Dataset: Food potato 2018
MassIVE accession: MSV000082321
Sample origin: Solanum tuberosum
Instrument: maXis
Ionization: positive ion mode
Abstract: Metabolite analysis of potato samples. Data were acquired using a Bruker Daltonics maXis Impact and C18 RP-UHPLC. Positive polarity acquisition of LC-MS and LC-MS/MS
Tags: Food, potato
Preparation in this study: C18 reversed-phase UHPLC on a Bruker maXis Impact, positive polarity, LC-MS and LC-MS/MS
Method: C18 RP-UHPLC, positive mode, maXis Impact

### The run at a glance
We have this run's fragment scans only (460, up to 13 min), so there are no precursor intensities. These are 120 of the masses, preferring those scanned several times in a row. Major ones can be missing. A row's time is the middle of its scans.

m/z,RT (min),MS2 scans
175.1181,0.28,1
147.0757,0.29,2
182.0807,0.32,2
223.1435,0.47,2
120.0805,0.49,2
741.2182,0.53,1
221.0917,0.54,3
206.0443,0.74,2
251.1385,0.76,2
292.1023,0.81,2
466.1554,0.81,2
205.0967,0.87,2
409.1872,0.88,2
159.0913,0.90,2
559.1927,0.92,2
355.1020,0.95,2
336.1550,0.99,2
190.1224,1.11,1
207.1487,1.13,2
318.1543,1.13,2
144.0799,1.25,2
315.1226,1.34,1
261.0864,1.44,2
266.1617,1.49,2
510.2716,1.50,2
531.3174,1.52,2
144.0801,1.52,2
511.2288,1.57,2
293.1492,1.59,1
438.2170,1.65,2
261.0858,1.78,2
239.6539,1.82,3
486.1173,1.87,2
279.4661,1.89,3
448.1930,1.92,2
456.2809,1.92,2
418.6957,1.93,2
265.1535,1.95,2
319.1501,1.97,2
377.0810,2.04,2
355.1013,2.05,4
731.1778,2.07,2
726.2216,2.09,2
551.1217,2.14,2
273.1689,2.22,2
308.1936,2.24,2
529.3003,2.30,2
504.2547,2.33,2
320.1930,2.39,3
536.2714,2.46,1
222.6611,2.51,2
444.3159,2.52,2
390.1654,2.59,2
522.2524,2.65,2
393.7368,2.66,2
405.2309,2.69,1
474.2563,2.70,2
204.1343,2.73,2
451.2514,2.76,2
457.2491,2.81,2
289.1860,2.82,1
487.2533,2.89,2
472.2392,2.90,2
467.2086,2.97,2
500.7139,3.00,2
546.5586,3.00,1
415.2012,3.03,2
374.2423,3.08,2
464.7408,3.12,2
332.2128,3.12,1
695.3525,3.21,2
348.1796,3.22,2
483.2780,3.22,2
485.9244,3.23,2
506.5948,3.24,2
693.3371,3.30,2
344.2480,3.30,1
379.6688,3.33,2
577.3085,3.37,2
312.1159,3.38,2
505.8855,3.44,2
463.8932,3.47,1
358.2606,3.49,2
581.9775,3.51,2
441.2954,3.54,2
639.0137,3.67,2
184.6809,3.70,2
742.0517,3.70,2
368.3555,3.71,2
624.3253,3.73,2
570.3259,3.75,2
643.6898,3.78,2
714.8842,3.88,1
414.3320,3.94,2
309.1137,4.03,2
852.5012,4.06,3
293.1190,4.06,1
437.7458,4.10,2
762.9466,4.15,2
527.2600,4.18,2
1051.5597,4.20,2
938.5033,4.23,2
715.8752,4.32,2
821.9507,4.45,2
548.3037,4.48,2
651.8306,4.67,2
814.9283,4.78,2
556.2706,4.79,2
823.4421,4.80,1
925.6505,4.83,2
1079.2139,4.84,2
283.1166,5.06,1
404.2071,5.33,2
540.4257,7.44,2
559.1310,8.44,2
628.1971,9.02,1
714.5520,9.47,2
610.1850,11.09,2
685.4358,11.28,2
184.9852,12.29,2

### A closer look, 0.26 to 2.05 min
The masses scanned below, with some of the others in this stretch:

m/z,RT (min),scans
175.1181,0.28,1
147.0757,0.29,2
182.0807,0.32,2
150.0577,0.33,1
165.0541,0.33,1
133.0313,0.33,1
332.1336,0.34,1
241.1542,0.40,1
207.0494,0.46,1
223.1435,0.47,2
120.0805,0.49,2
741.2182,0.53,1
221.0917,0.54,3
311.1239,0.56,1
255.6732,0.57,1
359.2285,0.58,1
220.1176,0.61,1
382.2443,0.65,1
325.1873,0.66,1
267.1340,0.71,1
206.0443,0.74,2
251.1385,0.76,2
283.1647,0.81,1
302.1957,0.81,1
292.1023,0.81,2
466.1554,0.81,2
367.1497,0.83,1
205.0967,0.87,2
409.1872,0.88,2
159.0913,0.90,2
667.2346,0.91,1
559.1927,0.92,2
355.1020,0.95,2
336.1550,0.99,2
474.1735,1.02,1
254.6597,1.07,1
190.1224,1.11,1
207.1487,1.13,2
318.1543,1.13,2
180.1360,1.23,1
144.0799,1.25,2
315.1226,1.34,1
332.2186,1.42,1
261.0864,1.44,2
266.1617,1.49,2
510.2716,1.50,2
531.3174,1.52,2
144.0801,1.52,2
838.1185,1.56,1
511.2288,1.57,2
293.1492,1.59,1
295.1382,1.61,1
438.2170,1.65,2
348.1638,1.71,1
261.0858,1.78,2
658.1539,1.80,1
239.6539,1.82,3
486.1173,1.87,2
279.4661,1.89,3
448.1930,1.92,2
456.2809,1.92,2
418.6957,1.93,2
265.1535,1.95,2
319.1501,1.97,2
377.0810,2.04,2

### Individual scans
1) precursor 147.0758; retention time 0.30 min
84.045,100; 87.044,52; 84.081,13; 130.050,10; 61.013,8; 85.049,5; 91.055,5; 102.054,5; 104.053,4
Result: Likely formula C5H10N2O3 ([M+H]+, ion C5H11N2O3+). A better scan would help confirm this.
Peaks: 130.050 = C5H8NO3+ (loss of NH3); 102.054 = C4H8NO2+ (loss of CH3NO); 87.044 = C4H7O2+ (loss of CH4N2O); 84.045 = C4H6NO+ (loss of CH5NO2)
Structure candidates for C5H10N2O3 [M+H]+, most likely first: 0.18 Glutamine, NC(=O)CCC(N)C(=O)O; 0.82 not listed

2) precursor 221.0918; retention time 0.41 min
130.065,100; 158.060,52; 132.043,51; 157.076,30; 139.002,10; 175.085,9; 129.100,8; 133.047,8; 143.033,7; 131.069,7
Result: [M+H]+ of C11H12N2O3; best candidate, uncertain: Oxindolylalanine, NC(CC1C(=O)Nc2ccccc21)C(=O)O.
Peaks: 175.085 = C10H11N2O+ (loss of CH2O2); 158.060 = C10H8NO+ (loss of CH5NO2); 157.076 = C10H9N2+ (loss of CH2O2 + H2O); 132.043 = C8H6NO+ (loss of C3H7NO2); 130.065 = C9H8N+ (loss of C2H5NO3)
Structure candidates for C11H12N2O3 [M+H]+, most likely first: 0.54 Oxindolylalanine, NC(CC1C(=O)Nc2ccccc21)C(=O)O; 0.03 2-amino-3-(3-hydroxyindol-3-yl)propanoic acid, NC(CC1(O)C=Nc2ccccc21)C(=O)O; 0.03 NC1CC2(O)C(O)c3ccccc3N2C1=O (in silico); 0.40 not listed

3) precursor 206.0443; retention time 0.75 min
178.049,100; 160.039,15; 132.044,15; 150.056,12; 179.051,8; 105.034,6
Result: [M+H]+ of C10H7NO4; best candidate, uncertain: xanthurenic acid, O=C(O)c1cc(O)c2cccc(O)c2n1. Likely class: Quinolines and derivatives.
Peaks: 178.049 = C9H8NO3+ (loss of CO); 160.039 = C9H6NO2+ (loss of CH2O2); 150.056 = C8H8NO2+ (loss of C2O2); 132.044 = C8H6NO+ (loss of C2H2O3); 105.034 = C7H5O+ (loss of C3H3NO3)
Structure candidates for C10H7NO4 [M+H]+, most likely first: 0.66 xanthurenic acid, O=C(O)c1cc(O)c2cccc(O)c2n1; 0.04 6-hydroxykynurenic acid, O=C(O)c1cc(=O)c2cc(O)ccc2[nH]1; 0.30 not listed

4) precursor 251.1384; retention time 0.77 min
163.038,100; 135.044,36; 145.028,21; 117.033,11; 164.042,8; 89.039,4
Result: [M+H]+ of C13H18N2O3, probably Caffeoyl putrescin, NCCCCNC(=O)C=Cc1ccc(O)c(O)c1. Likely class: Cinnamic acids and derivatives.
Peaks: 163.038 = C9H7O3+ caffeoyl acylium; 135.044 = C8H7O2+ (piece *C=Cc1ccc(O)c(O)c1); 117.033 = C8H5O+ (loss of C5H14N2O2); 89.039 = C7H5+ (loss of C6H14N2O3)
Structure candidates for C13H18N2O3 [M+H]+, most likely first: 0.88 Caffeoyl putrescin, NCCCCNC(=O)C=Cc1ccc(O)c(O)c1; 0.12 not listed

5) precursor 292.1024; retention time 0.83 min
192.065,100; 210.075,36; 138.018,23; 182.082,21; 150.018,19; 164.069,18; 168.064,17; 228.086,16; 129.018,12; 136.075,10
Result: Likely formula C11H17NO8 ([M+H]+, ion C11H18NO8+).
Peaks: 228.086 = C10H14NO5+ (loss of CH2O2 + H2O); 210.075 = C10H12NO4+; 192.065 = C10H10NO3+; 182.082 = C9H12NO3+ (loss of C2H6O5); 168.064 = C8H10NO3+ (loss of C3H8O5); 164.069 = C9H10NO2+; 150.018 = C7H4NO3+; 138.018 = C6H4NO3+; 136.075 = C8H10NO+ (loss of C3H8O7); 129.018 = C5H5O4+ (loss of C6H13NO4)
Structure candidates for C11H17NO8 [M+H]+, most likely first: 0.10 CC(C)C(NC(=O)CC(O)(CC(=O)O)C(=O)O)C(=O)O (in silico); 0.08 CC(C)C(NC(=O)C(O)(CC(=O)O)CC(=O)O)C(=O)O (in silico); 0.82 not listed

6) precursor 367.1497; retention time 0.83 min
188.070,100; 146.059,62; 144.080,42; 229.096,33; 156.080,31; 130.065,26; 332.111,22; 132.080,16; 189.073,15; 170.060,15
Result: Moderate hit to 1-beta-D-Glucopyranosyl-L-tryptophan, NC(Cc1cn(C2OC(CO)C(O)C(O)C2O)c2ccccc12)C(=O)O; C17H22N2O7 as [M+H]+. The formula is firmer than the structure. Belongs to Nucleosides, nucleotides, and analogues > Nucleoside and nucleotide analogues.
Peaks: 332.111 = C17H18NO6+ (loss of H2O + NH3); 229.096 = C13H13N2O2+ (loss of C4H10O5); 188.070 = C11H10NO2+ (loss of C6H13NO5); 170.060 = C11H8NO+ (loss of C6H15NO6); 156.080 = C11H10N+; 146.059 = C9H8NO+; 144.080 = C10H10N+; 132.080 = C9H10N+; 130.065 = C9H8N+

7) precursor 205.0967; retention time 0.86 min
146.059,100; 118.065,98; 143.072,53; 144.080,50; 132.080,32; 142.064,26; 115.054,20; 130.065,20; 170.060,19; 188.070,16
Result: C11H12N2O2, seen as [M+H]+. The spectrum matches Tryptophan, NC(Cc1c[nH]c2ccccc12)C(=O)O (MSI level 2). Class: Organoheterocyclic compounds > Indoles and derivatives.
Peaks: 188.070 = C11H10NO2+ (loss of NH3); 170.060 = C11H8NO+ (loss of H2O + NH3); 146.059 = C9H8NO+ (loss of C2H5NO); 144.080 = C10H10N+ (loss of CH3NO2); 142.064 = C10H8N+ (loss of CH5NO2); 132.080 = C9H10N+ (piece *Cc1c[nH]c2ccccc12); 130.065 = C9H8N+ indolylmethyl (quinolinium); 118.065 = C8H8N+ (piece *c1c[nH]c2ccccc12); 115.054 = C9H7+ (loss of C2H6N2O2)

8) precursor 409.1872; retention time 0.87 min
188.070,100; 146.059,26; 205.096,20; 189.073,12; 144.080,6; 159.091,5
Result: Appears at about the same time as scan 7, and the two masses fit one molecule, C11H12N2O2, as [M+H]+ there and [2M+H]+ here. So this ion is probably C22H25N4O4+.
Peaks: 205.096 = C11H13N2O2+; 188.070 = C11H10NO2+; 159.091 = C10H11N2+; 146.059 = C9H8NO+; 144.080 = C10H10N+

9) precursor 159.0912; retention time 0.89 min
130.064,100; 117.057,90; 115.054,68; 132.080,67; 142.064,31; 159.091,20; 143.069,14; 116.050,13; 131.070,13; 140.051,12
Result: Likely formula C10H10N2 ([M+H]+, ion C10H11N2+). Likely class: Indoles and derivatives.
Peaks: 159.091 = precursor; 142.064 = C10H8N+ (loss of NH3); 132.080 = C9H10N+ (loss of HCN); 130.064 = C9H8N+ (loss of CH3N); 116.050 = C8H6N+ (loss of C2H5N); 115.054 = C9H7+ (loss of CH4N2)
Structure candidates for C10H10N2 [M+H]+, most likely first: 0.39 1,2,3,4-tetrahydropyrrolo[2,3-b]indole, c1ccc2c3c([nH]c2c1)NCC3; 0.10 3-(aziridin-2-yl)-1H-indole, c1ccc2c(C3CN3)c[nH]c2c1; 0.06 2-(1H-indol-3-yl)ethanimine, N=CCc1c[nH]c2ccccc12; 0.45 not listed

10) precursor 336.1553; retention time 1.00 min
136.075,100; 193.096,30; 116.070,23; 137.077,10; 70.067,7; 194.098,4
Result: Likely formula C16H21N3O5 ([M+H]+, ion C16H22N3O5+). Likely class: Carboxylic acids and derivatives.
Peaks: 193.096 = C10H13N2O2+ (loss of C6H9NO3); 136.075 = C8H10NO+; 116.070 = C5H10NO2+; 70.067 = C4H8N+
Structure candidates for C16H21N3O5 [M+H]+, most likely first: 0.43 Gly-Tyr-Pro, NCC(=O)NC(Cc1ccc(O)cc1)C(=O)N1CCCC1C(=O)O; 0.05 Tyr-Gly-Pro, NC(Cc1ccc(O)cc1)C(=O)NCC(=O)N1CCCC1C(=O)O; 0.52 not listed

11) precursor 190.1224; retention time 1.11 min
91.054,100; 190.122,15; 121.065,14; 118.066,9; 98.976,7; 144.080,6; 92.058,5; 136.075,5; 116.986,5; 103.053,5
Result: The ion is C12H16NO+.
Peaks: 190.122 = precursor; 144.080 = C10H10N+ (loss of C2H6O); 136.075 = C8H10NO+ (loss of C4H6); 121.065 = C8H9O+ (loss of C4H7N); 118.066 = C8H8N+ (loss of C4H8O); 103.053 = C8H7+ (loss of C4H9NO); 91.054 = C7H7+ (loss of C5H9NO)

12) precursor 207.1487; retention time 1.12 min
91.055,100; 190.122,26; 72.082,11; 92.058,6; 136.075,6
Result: Likely formula C12H18N2O ([M+H]+, ion C12H19N2O+). Likely class: Benzene and substituted derivatives.
Peaks: 190.122 = C12H16NO+ (loss of NH3); 136.075 = C8H10NO+ (loss of C4H9N); 91.055 = C7H7+ (loss of C5H12N2O); 72.082 = C4H10N+ (loss of C8H9NO)
Structure candidates for C12H18N2O [M+H]+, most likely first: 0.21 N-(4-aminobutyl)-2-phenylacetamide, NCCCCNC(=O)Cc1ccccc1 (in silico); 0.79 not listed

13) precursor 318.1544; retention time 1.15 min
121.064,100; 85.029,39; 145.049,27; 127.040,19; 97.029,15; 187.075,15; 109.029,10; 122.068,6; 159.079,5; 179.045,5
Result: Formula C14H20O7, ion [M+NH4]+. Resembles Salidroside (C(O)C1OC(OCCc2ccc(O)cc2)C(O)C(O)C1O) but not peak for peak; possibly an isomer. The isomer 2-[4-(2-hydroxyethyl)phenoxy]-6-(hydroxymethyl)oxane-3,4,5-triol (OCCc1ccc(OC2OC(CO)C(O)C(O)C2O)cc1) fits about as well.
Peaks: 187.075 = C12H11O2+; 159.079 = C11H11O+; 145.049 = C6H9O4+ (loss of C8H15NO3); 127.040 = C6H7O3+ (loss of C8H17NO4); 121.064 = C8H9O+ (loss of C6H15NO6); 109.029 = C6H5O2+; 97.029 = C5H5O2+; 85.029 = C4H5O2+

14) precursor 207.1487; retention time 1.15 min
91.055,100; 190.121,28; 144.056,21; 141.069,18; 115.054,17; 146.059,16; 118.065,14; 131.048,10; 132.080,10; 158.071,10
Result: Likely formula C12H18N2O ([M+H]+, ion C12H19N2O+). Likely class: Benzene and substituted derivatives. A better scan would help confirm this.
Peaks: 190.121 = C12H16NO+ (loss of NH3); 132.080 = C9H10N+ (loss of C3H9NO); 118.065 = C8H8N+ (loss of C4H11NO); 115.054 = C9H7+; 91.055 = C7H7+ (loss of C5H12N2O)
Structure candidates for C12H18N2O [M+H]+, most likely first: 0.15 N-(4-aminobutyl)-2-phenylacetamide, NCCCCNC(=O)Cc1ccccc1 (in silico); 0.85 not listed

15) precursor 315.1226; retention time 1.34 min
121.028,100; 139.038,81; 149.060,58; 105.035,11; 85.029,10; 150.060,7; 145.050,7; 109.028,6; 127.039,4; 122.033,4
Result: The ion is C18H19O5+.
Peaks: 149.060 = C9H9O2+ (loss of C9H10O3); 145.050 = C6H9O4+ (loss of C12H10O); 139.038 = C7H7O3+ (loss of C11H12O2); 127.039 = C6H7O3+ (loss of C12H12O2); 121.028 = C7H5O2+ (loss of C11H14O3); 109.028 = C6H5O2+; 85.029 = C4H5O2+

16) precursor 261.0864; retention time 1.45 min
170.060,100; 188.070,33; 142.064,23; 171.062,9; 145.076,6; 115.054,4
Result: [M+H]+ of C13H12N2O4; best candidate, uncertain: O=C(O)C1Cc2c([nH]c3ccccc23)C(C(=O)O)N1.
Peaks: 188.070 = C11H10NO2+ (loss of C2H3NO2); 170.060 = C11H8NO+ (loss of C2H5NO3); 145.076 = C9H9N2+ (loss of C4H4O4); 142.064 = C10H8N+ (loss of C3H5NO4); 115.054 = C9H7+ (loss of C4H6N2O4)
Structure candidates for C13H12N2O4 [M+H]+, most likely first: 0.59 O=C(O)C1Cc2c([nH]c3ccccc23)C(C(=O)O)N1; 0.41 not listed

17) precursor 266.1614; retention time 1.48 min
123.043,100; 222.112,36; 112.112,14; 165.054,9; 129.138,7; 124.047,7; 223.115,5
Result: By mass alone: 129.138 C7H17N2+, 112.112 C7H14N+. No formula scored well. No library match.

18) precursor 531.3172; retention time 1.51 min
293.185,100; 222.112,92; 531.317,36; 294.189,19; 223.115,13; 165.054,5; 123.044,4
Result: [M+H]+ of C28H42N4O6, probably Kukoamine A, O=C(CCc1ccc(O)c(O)c1)NCCCNCCCCNCCCNC(=O)CCc1ccc(O)c(O)c1. Likely class: Phenols.
Peaks: 531.317 = precursor; 293.185 = C16H25N2O3+ (piece *CCCCNCCCNC(=O)CCc1ccc(O)c(O)c1); 222.112 = C12H16NO3+ (piece *CCCNC(=O)CCc1ccc(O)c(O)c1); 165.054 = C9H9O3+ (piece *C(=O)CCc1ccc(O)c(O)c1); 123.044 = C7H7O2+ (piece *Cc1ccc(O)c(O)c1)
Structure candidates for C28H42N4O6 [M+H]+, most likely first: 0.80 Kukoamine A, O=C(CCc1ccc(O)c(O)c1)NCCCNCCCCNCCCNC(=O)CCc1ccc(O)c(O)c1; 0.14 Kukoamine B, NCCCN(CCCCNCCCNC(=O)CCc1ccc(O)c(O)c1)C(=O)CCc1ccc(O)c(O)c1; 0.06 not listed

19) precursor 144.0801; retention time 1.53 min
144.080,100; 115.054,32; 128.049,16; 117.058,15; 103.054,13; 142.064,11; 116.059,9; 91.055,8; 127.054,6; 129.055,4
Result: The ion is C10H10N+. Likely class: Indoles and derivatives.
Peaks: 144.080 = precursor; 128.049 = C9H6N+ (loss of CH4); 127.054 = C10H7+ (loss of NH3); 115.054 = C9H7+ (loss of CH3N); 103.054 = C8H7+ (loss of C2H3N); 91.055 = C7H7+ (loss of C3H3N)

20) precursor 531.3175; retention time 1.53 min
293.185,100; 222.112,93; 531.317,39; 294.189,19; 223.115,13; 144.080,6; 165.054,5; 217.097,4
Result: [M+H]+ of C28H42N4O6, probably Kukoamine A, O=C(CCc1ccc(O)c(O)c1)NCCCNCCCCNCCCNC(=O)CCc1ccc(O)c(O)c1. Likely class: Phenols. A better scan would help confirm this.
Peaks: 531.317 = precursor; 293.185 = C16H25N2O3+ (piece *CCCCNCCCNC(=O)CCc1ccc(O)c(O)c1); 222.112 = C12H16NO3+ (piece *CCCNC(=O)CCc1ccc(O)c(O)c1); 217.097 = C12H13N2O2+; 165.054 = C9H9O3+ (piece *C(=O)CCc1ccc(O)c(O)c1); 144.080 = C10H10N+
Structure candidates for C28H42N4O6 [M+H]+, most likely first: 0.76 Kukoamine A, O=C(CCc1ccc(O)c(O)c1)NCCCNCCCCNCCCNC(=O)CCc1ccc(O)c(O)c1; 0.12 Kukoamine B, NCCCN(CCCCNCCCNC(=O)CCc1ccc(O)c(O)c1)C(=O)CCc1ccc(O)c(O)c1; 0.12 not listed

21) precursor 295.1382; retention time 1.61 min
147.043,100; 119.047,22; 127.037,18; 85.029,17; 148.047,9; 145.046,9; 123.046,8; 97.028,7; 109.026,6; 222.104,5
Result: Tentative composition C12H23O8+. Another ion of the same compound would help confirm this.
Peaks: 147.043 = C9H7O2+; 97.028 = C5H5O2+; 85.029 = C4H5O2+

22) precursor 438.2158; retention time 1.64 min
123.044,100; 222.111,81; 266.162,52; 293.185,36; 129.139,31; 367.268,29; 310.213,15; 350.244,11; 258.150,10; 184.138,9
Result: By mass alone: 129.139 C7H17N2+. No formula scored well. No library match.

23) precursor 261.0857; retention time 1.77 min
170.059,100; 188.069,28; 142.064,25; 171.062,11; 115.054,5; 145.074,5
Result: [M+H]+ of C13H12N2O4; best candidate, uncertain: O=C(O)C1Cc2c([nH]c3ccccc23)C(C(=O)O)N1.
Peaks: 188.069 = C11H10NO2+ (loss of C2H3NO2); 170.059 = C11H8NO+ (loss of C2H5NO3); 145.074 = C9H9N2+ (loss of C4H4O4); 142.064 = C10H8N+ (loss of C3H5NO4); 115.054 = C9H7+ (loss of C4H6N2O4)
Structure candidates for C13H12N2O4 [M+H]+, most likely first: 0.59 O=C(O)C1Cc2c([nH]c3ccccc23)C(C(=O)O)N1; 0.41 not listed

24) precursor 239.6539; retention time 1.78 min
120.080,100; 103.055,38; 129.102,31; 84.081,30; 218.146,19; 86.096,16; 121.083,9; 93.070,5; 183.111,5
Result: No formula scored well. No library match.

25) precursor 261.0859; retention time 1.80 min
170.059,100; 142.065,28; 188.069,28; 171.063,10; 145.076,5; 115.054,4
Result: [M+H]+ of C13H12N2O4; best candidate, uncertain: O=C(O)C1Cc2c([nH]c3ccccc23)C(C(=O)O)N1.
Peaks: 188.069 = C11H10NO2+ (loss of C2H3NO2); 170.059 = C11H8NO+ (loss of C2H5NO3); 145.076 = C9H9N2+ (loss of C4H4O4); 142.065 = C10H8N+ (loss of C3H5NO4); 115.054 = C9H7+ (loss of C4H6N2O4)
Structure candidates for C13H12N2O4 [M+H]+, most likely first: 0.59 O=C(O)C1Cc2c([nH]c3ccccc23)C(C(=O)O)N1; 0.41 not listed

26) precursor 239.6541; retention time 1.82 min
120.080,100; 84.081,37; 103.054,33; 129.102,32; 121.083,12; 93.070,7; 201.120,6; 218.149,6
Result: No formula scored well. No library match.

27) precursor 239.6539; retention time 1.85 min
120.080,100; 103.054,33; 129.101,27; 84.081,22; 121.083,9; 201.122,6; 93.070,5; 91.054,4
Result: No formula scored well. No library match.

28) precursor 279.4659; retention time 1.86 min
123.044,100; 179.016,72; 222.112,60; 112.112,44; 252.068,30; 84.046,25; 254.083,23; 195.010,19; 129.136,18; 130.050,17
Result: No formula scored well. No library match.

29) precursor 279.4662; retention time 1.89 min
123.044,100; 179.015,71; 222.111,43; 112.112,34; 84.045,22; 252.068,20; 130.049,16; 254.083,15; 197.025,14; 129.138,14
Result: No formula scored well. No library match.

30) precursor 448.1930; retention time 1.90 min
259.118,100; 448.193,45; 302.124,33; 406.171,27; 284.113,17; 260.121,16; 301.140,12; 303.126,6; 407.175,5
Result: [M+H]+ of C19H25N7O6; best candidate, uncertain: NC1=NC2NCC(CNc3ccc(C(=O)NC(CCC(=O)O)C(=O)O)cc3)NC2C(=O)N1. Likely class: Carboxylic acids and derivatives.
Peaks: 448.193 = precursor; 406.171 = C18H24N5O6+ (loss of CH2N2); 302.124 = C14H16N5O3+ (loss of C5H10N2O3)
Structure candidates for C19H25N7O6 [M+H]+, most likely first: 0.58 NC1=NC2NCC(CNc3ccc(C(=O)NC(CCC(=O)O)C(=O)O)cc3)NC2C(=O)N1; 0.42 not listed

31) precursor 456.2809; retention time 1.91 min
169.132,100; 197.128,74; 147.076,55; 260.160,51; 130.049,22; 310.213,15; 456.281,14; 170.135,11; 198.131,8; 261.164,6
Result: Likely formula C21H37N5O6 ([M+H]+, ion C21H38N5O6+).
Peaks: 456.281 = precursor; 310.213 = C16H28N3O3+ (loss of C5H10N2O3); 260.160 = C11H22N3O4+ (loss of C10H16N2O2); 197.128 = C10H17N2O2+; 169.132 = C9H17N2O+; 147.076 = C5H11N2O3+; 130.049 = C5H8NO3+
Structure candidates for C21H37N5O6 [M+H]+, most likely first: 0.14 CC(C)CC(NC(=O)C(NC(=O)C1CCCN1)C(C)C)C(=O)NC(CCC(N)=O)C(=O)O (in silico); 0.07 CCC(C)C(NC(=O)C(NC(=O)C1CCCN1)C(C)C)C(=O)NC(CCC(N)=O)C(=O)O (in silico); 0.79 not listed

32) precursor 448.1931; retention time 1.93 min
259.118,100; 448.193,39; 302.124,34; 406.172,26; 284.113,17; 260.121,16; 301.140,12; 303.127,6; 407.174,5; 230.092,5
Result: [M+H]+ of C19H25N7O6; best candidate, uncertain: NC1=NC2NCC(CNc3ccc(C(=O)NC(CCC(=O)O)C(=O)O)cc3)NC2C(=O)N1. Likely class: Carboxylic acids and derivatives.
Peaks: 448.193 = precursor; 406.172 = C18H24N5O6+ (loss of CH2N2); 302.124 = C14H16N5O3+ (loss of C5H10N2O3); 230.092 = C12H12N3O2+
Structure candidates for C19H25N7O6 [M+H]+, most likely first: 0.59 NC1=NC2NCC(CNc3ccc(C(=O)NC(CCC(=O)O)C(=O)O)cc3)NC2C(=O)N1; 0.41 not listed

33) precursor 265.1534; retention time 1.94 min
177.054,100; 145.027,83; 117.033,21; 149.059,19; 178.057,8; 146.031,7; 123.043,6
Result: C14H20N2O3, seen as [M+H]+. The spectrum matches Feruloylputrescine, COc1cc(C=CC(=O)NCCCCN)ccc1O (MSI level 2). Belongs to Phenylpropanoids and polyketides / Cinnamic acids and derivatives.
Peaks: 177.054 = C10H9O3+ feruloyl acylium; 149.059 = C9H9O2+ (piece *C=Cc1ccc(O)c(OC)c1); 145.027 = C9H5O2+; 117.033 = C8H5O+ (loss of C6H16N2O2)

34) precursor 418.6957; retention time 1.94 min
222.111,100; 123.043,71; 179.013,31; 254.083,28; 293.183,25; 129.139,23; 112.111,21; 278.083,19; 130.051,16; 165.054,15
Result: By mass alone: 129.139 C7H17N2+, 112.111 C7H14N+. No formula scored well. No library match.

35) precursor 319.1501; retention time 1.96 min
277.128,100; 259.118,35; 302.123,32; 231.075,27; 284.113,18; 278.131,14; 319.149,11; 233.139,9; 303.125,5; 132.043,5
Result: Tentative composition C14H19N6O3+. A better scan would help confirm this.
Peaks: 319.149 = precursor; 302.123 = C14H16N5O3+ (loss of NH3); 284.113 = C14H14N5O2+ (loss of H2O + NH3); 277.128 = C13H17N4O3+ (loss of CH2N2); 259.118 = C13H15N4O2+ (loss of CH4N2O); 233.139 = C12H17N4O+ (loss of C2H2N2O2); 231.075 = C12H11N2O3+ (loss of C2H8N4); 132.043 = C8H6NO+ (loss of C6H13N5O2)

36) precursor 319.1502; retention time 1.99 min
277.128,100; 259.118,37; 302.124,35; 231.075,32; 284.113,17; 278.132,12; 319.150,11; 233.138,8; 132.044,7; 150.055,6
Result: Tentative composition C14H19N6O3+. A better scan would help confirm this.
Peaks: 319.150 = precursor; 302.124 = C14H16N5O3+ (loss of NH3); 284.113 = C14H14N5O2+ (loss of H2O + NH3); 277.128 = C13H17N4O3+ (loss of CH2N2); 259.118 = C13H15N4O2+ (loss of CH4N2O); 233.138 = C12H17N4O+ (loss of C2H2N2O2); 231.075 = C12H11N2O3+ (loss of C2H8N4); 150.055 = C8H8NO2+ (loss of C6H11N5O); 132.044 = C8H6NO+ (loss of C6H13N5O2)

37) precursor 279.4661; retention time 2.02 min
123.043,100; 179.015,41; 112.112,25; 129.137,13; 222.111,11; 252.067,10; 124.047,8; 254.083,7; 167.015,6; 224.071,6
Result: No formula scored well. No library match.

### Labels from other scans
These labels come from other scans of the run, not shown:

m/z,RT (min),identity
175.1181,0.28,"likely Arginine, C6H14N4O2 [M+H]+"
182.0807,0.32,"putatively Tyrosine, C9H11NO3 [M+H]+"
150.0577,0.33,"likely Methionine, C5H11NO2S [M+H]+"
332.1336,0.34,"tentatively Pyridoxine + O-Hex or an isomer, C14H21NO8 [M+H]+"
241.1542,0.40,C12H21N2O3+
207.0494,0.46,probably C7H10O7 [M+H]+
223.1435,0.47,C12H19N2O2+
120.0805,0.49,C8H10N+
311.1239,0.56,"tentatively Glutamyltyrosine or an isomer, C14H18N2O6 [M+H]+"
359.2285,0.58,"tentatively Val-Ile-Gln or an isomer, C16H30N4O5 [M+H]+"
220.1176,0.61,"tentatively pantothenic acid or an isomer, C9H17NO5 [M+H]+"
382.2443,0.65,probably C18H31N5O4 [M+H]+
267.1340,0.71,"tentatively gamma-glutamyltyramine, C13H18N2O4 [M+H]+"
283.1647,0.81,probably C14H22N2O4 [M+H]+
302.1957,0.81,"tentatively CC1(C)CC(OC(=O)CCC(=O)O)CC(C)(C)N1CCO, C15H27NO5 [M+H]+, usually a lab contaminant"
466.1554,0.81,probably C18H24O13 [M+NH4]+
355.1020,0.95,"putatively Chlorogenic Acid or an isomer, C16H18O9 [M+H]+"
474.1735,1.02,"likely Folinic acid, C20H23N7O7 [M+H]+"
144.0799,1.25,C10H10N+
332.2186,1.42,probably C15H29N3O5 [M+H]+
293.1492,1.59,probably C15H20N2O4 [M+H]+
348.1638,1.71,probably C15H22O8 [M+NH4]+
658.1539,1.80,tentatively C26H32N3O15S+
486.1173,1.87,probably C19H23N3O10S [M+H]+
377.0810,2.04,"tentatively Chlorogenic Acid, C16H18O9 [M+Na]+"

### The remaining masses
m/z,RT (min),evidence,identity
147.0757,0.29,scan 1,probably C5H10N2O3 [M+H]+
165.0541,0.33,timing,probably [M+H-NH3]+ of the molecule that gives 182.0807 (putatively Tyrosine)
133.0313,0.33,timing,probably [M+H-NH3]+ of the molecule that gives 150.0577 (likely Methionine)
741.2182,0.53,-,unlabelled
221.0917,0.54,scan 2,"tentatively Oxindolylalanine, C11H12N2O3 [M+H]+"
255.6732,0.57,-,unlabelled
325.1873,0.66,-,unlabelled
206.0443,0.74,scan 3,"tentatively xanthurenic acid, C10H7NO4 [M+H]+"
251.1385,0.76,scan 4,"likely Caffeoyl putrescin, C13H18N2O3 [M+H]+"
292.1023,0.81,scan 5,probably C11H17NO8 [M+H]+
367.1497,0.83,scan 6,"tentatively 1-beta-D-Glucopyranosyl-L-tryptophan or an isomer, C17H22N2O7 [M+H]+"
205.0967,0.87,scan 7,"putatively Tryptophan, C11H12N2O2 [M+H]+"
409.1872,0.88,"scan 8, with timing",probably [2M+H]+ of the molecule that gives 205.0967 (putatively Tryptophan)
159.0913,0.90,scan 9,probably C10H10N2 [M+H]+
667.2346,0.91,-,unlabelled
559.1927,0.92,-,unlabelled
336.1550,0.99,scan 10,probably C16H21N3O5 [M+H]+
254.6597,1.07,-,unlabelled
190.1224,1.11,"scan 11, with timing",probably [M+H-NH3]+ of the molecule that gives 207.1487 (C12H18N2O)
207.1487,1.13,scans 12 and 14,probably C12H18N2O [M+H]+
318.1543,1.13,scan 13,"tentatively Salidroside or an isomer, C14H20O7 [M+NH4]+"
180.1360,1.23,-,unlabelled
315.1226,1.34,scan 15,C18H19O5+
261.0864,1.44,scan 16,"tentatively O=C(O)C1Cc2c([nH]c3ccccc23)C(C(=O)O)N1, C13H12N2O4 [M+H]+"
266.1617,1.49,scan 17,unlabelled
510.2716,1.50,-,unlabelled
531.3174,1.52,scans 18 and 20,"likely Kukoamine A, C28H42N4O6 [M+H]+"
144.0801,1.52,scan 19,C10H10N+
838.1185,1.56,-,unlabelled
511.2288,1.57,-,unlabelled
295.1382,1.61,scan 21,tentatively C12H23O8+
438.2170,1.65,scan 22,unlabelled
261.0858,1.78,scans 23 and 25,"tentatively O=C(O)C1Cc2c([nH]c3ccccc23)C(C(=O)O)N1, C13H12N2O4 [M+H]+"
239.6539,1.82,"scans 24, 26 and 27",unlabelled
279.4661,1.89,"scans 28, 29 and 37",unlabelled
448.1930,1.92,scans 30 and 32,"tentatively NC1=NC2NCC(CNc3ccc(C(=O)NC(CCC(=O)O)C(=O)O)cc3)NC2C(=O)N1, C19H25N7O6 [M+H]+"
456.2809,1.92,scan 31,probably C21H37N5O6 [M+H]+
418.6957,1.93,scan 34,unlabelled
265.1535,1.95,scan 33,"putatively Feruloylputrescine, C14H20N2O3 [M+H]+"
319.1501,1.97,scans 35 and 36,tentatively C14H19N6O3+

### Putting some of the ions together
- At 0.32 min, 2 masses probably come from one molecule, putatively Tyrosine (C9H11NO3): 182.0807 [M+H]+ and 165.0541 [M+H-NH3]+.
- At 0.33 min, 2 masses probably come from one molecule, likely Methionine (C5H11NO2S): 150.0577 [M+H]+ and 133.0313 [M+H-NH3]+.
- At 0.87 min, 2 masses probably come from one molecule, putatively Tryptophan (C11H12N2O2): 205.0967 [M+H]+ and 409.1872 [2M+H]+.
- At 1.13 min, 2 masses probably come from one molecule, C12H18N2O: 207.1487 [M+H]+ and 190.1224 [M+H-NH3]+.